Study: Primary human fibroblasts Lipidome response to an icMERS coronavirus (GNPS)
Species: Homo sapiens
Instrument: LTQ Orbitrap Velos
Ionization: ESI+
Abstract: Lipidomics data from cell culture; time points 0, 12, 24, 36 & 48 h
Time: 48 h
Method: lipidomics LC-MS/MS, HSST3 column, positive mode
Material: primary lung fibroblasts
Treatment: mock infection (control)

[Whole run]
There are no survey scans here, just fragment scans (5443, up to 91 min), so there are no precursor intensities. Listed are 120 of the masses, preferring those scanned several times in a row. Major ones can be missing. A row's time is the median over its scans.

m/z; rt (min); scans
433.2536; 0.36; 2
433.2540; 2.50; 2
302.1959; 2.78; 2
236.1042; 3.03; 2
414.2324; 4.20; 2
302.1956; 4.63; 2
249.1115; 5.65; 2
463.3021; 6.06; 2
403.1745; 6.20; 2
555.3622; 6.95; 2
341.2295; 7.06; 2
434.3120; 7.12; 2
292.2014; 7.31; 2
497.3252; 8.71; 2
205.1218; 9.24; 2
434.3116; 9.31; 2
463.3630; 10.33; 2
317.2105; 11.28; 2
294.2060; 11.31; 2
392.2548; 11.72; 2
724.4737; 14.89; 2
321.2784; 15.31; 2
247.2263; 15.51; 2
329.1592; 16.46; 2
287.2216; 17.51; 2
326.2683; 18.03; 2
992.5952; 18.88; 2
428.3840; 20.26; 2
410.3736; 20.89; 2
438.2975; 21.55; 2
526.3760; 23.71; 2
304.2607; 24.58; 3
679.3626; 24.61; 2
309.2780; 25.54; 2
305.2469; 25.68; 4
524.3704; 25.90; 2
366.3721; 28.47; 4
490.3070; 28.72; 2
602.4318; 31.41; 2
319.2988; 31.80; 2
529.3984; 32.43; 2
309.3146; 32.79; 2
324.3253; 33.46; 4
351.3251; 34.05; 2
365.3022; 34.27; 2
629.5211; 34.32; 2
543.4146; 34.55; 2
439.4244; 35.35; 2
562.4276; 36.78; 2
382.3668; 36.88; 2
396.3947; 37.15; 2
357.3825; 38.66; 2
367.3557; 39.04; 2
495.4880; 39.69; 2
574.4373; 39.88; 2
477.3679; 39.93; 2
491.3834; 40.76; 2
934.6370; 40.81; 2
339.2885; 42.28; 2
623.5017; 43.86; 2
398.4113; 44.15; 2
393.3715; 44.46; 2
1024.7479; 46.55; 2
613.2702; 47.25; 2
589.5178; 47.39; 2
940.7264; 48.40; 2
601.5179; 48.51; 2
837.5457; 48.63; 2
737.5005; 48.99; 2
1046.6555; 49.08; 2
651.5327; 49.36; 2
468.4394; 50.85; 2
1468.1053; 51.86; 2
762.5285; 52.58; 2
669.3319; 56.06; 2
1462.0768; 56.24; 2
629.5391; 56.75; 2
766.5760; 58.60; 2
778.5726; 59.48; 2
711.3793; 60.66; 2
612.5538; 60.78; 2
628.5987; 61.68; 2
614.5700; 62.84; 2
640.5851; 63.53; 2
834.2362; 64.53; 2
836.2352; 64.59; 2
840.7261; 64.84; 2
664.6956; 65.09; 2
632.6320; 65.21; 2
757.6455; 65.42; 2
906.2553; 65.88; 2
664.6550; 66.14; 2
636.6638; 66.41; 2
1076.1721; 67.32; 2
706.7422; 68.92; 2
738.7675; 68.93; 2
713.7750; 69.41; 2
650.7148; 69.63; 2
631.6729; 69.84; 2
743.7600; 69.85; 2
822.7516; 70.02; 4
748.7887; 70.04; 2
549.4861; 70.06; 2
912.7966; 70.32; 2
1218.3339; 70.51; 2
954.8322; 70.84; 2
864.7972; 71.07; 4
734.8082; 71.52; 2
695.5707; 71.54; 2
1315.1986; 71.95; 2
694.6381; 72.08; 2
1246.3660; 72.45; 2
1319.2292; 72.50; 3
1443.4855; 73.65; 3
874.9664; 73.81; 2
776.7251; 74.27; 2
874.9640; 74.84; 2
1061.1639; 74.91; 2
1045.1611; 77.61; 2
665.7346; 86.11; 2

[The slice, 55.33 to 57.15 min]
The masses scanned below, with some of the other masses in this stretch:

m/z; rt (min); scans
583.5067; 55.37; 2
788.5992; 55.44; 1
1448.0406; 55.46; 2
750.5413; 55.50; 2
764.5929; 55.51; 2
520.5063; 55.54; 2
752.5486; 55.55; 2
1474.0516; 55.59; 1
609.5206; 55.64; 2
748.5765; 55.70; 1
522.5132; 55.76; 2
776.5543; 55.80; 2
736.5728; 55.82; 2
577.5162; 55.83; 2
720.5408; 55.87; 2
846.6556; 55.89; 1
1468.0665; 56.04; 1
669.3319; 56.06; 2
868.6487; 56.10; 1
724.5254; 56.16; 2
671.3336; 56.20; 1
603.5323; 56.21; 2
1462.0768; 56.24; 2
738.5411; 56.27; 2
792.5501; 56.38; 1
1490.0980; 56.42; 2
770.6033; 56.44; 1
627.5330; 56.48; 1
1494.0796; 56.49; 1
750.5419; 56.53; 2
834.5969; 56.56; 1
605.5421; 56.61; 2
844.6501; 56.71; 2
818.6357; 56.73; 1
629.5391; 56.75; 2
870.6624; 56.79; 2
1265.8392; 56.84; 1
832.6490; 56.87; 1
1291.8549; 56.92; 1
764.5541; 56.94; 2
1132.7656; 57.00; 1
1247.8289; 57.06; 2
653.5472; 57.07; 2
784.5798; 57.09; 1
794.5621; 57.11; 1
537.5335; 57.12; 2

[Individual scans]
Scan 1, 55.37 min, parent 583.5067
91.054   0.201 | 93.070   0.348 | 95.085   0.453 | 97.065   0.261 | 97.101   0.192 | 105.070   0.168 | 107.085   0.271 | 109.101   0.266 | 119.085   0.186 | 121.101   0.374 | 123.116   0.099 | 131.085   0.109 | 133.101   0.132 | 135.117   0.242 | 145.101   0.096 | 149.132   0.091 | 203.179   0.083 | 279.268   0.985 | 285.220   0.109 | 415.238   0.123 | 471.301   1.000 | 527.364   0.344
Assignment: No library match. No confident formula. Low-mass fragments fit 121.101 C9H13+, 109.101 C8H13+, 107.085 C8H11+, 95.085 C7H11+, 93.070 C7H9+.

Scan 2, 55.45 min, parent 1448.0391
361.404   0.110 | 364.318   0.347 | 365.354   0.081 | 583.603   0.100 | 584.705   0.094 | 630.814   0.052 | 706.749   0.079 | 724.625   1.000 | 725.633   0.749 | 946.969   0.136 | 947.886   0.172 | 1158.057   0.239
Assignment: Tentative composition C82H149N2O14P2+. This ion alone may not settle the call. Some main peaks are unassigned, so the spectrum may be mixed.

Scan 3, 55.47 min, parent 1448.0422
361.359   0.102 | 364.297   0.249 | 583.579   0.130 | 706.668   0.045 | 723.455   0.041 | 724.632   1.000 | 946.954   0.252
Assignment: Tentative composition C82H149N2O14P2+. This ion alone may not settle the call. Some main peaks are unassigned, so the spectrum may be mixed.

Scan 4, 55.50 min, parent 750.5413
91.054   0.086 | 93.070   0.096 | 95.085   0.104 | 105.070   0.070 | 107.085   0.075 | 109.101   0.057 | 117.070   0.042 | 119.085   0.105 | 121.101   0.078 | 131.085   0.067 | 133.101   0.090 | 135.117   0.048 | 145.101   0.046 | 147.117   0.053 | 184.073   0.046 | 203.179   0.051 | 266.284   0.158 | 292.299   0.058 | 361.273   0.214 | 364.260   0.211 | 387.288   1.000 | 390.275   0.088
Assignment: Assigned ions: 387.288 C25H39O3+, 364.260 C18H39NO4P+, 361.273 C23H37O3+, 266.284 C18H36N+, 119.085 C9H11+, 95.085 C7H11+. Ion formula C43H77NO7P+; adduct and structure open. Likely class: Glycerophospholipids.

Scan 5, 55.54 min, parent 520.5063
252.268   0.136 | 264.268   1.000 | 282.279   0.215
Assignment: Assigned ions: 282.279 C18H36NO+, 264.268 C18H34N+, 252.268 C17H34N+. The fragments point to ceramide: Cer 18:1;O2/16:0, C34H67NO3, [M+H-H2O]+. Double-bond positions are not determined.

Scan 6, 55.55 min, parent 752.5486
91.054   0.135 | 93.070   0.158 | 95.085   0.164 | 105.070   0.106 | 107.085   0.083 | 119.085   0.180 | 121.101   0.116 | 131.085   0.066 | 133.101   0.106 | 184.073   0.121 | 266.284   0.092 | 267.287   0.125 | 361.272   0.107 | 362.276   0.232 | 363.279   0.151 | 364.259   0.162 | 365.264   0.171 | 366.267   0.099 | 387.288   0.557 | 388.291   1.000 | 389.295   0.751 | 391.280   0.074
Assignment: Tentative composition C43H77NO7P+. The selected precursor is its M+2 isotope peak.

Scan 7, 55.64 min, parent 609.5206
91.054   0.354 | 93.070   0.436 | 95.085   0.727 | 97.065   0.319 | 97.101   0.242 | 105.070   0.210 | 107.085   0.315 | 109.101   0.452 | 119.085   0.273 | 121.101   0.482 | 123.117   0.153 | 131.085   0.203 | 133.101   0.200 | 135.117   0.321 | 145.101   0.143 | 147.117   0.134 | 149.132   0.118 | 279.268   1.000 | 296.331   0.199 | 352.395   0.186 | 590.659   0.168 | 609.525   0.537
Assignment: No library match. Ranked ion formulas (unconfirmed): C36H69N2O5+, score 0.37. Low-mass fragments fit 121.101 C9H13+, 109.101 C8H13+, 95.085 C7H11+, 93.070 C7H9+, 91.054 C7H7+.

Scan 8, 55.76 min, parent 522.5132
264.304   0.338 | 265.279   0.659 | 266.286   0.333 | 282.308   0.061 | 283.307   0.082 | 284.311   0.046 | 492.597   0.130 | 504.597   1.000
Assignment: Tentative composition C34H66NO2+. The selected precursor is its M+2 isotope peak.

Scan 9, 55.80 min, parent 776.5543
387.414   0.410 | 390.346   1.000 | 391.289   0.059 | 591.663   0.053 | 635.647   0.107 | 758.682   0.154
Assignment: Ion formula C45H79NO7P+; adduct and structure open. This scan alone may not settle the call.

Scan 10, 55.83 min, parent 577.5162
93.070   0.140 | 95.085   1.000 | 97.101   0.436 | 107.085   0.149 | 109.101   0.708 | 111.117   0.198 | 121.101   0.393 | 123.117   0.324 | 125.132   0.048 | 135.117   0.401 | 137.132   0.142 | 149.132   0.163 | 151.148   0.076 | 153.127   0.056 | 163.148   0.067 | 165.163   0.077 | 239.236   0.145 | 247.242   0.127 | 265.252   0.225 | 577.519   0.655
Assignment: Ion formula C37H69O4+; adduct and structure open. Likely class: Glycerolipids.

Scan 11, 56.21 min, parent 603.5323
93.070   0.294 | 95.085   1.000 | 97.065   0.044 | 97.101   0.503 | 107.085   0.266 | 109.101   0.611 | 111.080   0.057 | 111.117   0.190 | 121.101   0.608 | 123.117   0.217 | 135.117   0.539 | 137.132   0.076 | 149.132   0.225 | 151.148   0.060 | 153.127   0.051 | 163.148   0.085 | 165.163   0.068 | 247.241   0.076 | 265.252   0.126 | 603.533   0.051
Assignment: Assigned ions: 135.117 C10H15+, 121.101 C9H13+, 109.101 C8H13+, 95.085 C7H11+. Ion formula C39H71O4+; adduct and structure open. Likely class: Glycerolipids.

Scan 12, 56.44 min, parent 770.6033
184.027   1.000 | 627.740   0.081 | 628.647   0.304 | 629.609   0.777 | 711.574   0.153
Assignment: Tentative composition C44H85NO7P+.

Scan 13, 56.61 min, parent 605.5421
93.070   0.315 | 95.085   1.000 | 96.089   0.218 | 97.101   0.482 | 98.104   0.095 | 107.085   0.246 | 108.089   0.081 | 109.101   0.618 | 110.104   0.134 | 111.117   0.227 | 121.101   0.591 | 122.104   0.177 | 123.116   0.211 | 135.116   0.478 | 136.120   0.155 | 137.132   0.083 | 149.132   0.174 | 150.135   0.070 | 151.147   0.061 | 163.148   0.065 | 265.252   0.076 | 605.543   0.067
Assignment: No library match. No confident formula. Low-mass fragments fit 135.116 C10H15+, 121.101 C9H13+, 109.101 C8H13+, 97.101 C7H13+, 95.085 C7H11+.

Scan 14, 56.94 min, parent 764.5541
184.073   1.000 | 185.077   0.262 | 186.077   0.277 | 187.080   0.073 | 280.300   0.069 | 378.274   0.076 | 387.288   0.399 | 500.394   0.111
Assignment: Peaks explained: 387.288 C25H39O3+, 378.274 C19H41NO4P+, 280.300 C19H38N+, 184.073 C5H15NO4P+. [M+H]+ of PC O-36:6, C44H78NO7P (rule-based lipid annotation).

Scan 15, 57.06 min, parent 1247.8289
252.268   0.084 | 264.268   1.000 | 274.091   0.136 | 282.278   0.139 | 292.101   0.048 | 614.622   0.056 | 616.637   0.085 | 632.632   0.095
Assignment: Fragments: 292.101 C11H18NO8+, 282.278 C18H36NO+, 274.091 C11H16NO7+, 264.268 C18H34N+, 252.268 C17H34N+. Ion formula C65H119N2O20+; adduct and structure open.

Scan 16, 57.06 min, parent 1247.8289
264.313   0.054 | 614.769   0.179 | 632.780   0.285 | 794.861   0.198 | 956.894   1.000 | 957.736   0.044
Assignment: C65H119N2O20+; most likely C65H120N2O21 as [M+H-H2O]+. No structure assigned. This scan alone may not settle the call.
Candidates for C65H120N2O21 [M+H-H2O]+, with the chance of each: GM3 d18:1/24:0, CCCCCCCCCCCCCC=CC(O)C(COC1OC(CO)C(OC2OC(CO)C(O)C(OC3(C(=O)O)CC(O)C(NC(C)=O)C(C(O)C(O)CO)O3)C2O)C(O)C1O)NC(=O)CCCCCCCCCCCCCCCCCCCCCCC 43%; none of these 57%

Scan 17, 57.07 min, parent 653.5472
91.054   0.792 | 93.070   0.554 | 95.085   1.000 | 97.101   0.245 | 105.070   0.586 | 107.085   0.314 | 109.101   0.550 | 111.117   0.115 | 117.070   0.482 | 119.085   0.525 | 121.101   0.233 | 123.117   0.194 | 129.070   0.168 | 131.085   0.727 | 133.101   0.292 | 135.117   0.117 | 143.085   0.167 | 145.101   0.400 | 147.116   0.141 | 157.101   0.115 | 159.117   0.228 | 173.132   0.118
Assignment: Assigned product ions: 95.085 C7H11+, 91.054 C7H7+. Ion formula C43H73O4+; adduct and structure open.

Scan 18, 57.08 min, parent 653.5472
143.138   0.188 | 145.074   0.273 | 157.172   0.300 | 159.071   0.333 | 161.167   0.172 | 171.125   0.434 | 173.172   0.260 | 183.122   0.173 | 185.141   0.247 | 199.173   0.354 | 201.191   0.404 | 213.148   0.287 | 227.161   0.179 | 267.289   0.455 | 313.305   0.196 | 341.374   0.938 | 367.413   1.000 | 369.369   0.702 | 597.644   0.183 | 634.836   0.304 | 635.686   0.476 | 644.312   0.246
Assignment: Ion formula C43H73O4+; adduct and structure open. This scan alone may not settle the call. Some main peaks are unassigned, so the spectrum may be mixed.

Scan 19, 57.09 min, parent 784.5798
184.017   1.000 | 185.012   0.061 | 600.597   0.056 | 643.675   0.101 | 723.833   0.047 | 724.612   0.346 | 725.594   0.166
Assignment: Ion formula C44H83NO8P+; adduct and structure open. This scan alone may not settle the call.

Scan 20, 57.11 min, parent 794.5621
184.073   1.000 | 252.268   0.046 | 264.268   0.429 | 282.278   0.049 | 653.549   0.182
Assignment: Assigned ions: 264.268 C18H34N+, 184.073 C5H15NO4P+. Ion formula C45H81NO8P+; adduct and structure open.

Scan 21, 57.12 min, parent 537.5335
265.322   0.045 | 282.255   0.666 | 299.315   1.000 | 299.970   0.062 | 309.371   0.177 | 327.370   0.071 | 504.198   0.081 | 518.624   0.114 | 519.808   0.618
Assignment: Ion formula C34H69N2O2+; adduct and structure open. This scan alone may not settle the call. Some main peaks are unassigned, so the spectrum may be mixed.

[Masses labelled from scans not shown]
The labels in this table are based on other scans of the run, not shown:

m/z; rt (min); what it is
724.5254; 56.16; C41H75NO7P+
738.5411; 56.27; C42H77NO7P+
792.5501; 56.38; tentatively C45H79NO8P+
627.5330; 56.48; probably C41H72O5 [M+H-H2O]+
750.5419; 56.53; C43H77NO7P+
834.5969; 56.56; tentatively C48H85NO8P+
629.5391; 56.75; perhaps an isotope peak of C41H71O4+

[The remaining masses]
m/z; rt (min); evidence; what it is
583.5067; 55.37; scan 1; not assigned
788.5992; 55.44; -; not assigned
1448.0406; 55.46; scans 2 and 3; tentatively C82H149N2O14P2+ (the spectrum may be mixed)
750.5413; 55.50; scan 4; C43H77NO7P+
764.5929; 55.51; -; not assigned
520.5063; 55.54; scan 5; Cer 18:1;O2/16:0, C34H67NO3 [M+H-H2O]+
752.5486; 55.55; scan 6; perhaps an isotope peak of C43H77NO7P+
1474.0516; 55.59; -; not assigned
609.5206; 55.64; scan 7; not assigned
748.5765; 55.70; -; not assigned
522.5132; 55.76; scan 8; perhaps an isotope peak of C34H66NO2+
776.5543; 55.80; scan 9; probably C45H79NO7P+
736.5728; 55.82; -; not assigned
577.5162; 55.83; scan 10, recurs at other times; C37H69O4+ (perhaps background, or a peak's tail)
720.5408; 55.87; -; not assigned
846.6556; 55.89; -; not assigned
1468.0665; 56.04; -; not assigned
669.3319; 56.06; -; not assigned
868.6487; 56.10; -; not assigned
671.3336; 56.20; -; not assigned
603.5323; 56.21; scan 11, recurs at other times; C39H71O4+ (perhaps background, or a peak's tail)
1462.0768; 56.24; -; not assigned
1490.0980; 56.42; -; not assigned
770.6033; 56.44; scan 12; tentatively C44H85NO7P+
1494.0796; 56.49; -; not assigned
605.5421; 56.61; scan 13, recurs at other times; not assigned (perhaps background, or a peak's tail)
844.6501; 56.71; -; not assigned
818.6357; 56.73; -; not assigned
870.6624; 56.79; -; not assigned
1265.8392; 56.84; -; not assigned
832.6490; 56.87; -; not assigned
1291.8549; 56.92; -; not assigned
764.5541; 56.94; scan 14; PC O-36:6, C44H78NO7P [M+H]+
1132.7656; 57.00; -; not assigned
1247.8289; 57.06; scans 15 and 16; probably C65H120N2O21 [M+H-H2O]+
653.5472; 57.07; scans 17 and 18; C43H73O4+
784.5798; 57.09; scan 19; probably C44H83NO8P+
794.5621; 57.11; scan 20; C45H81NO8P+
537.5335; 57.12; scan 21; probably C34H69N2O2+ (the spectrum may be mixed)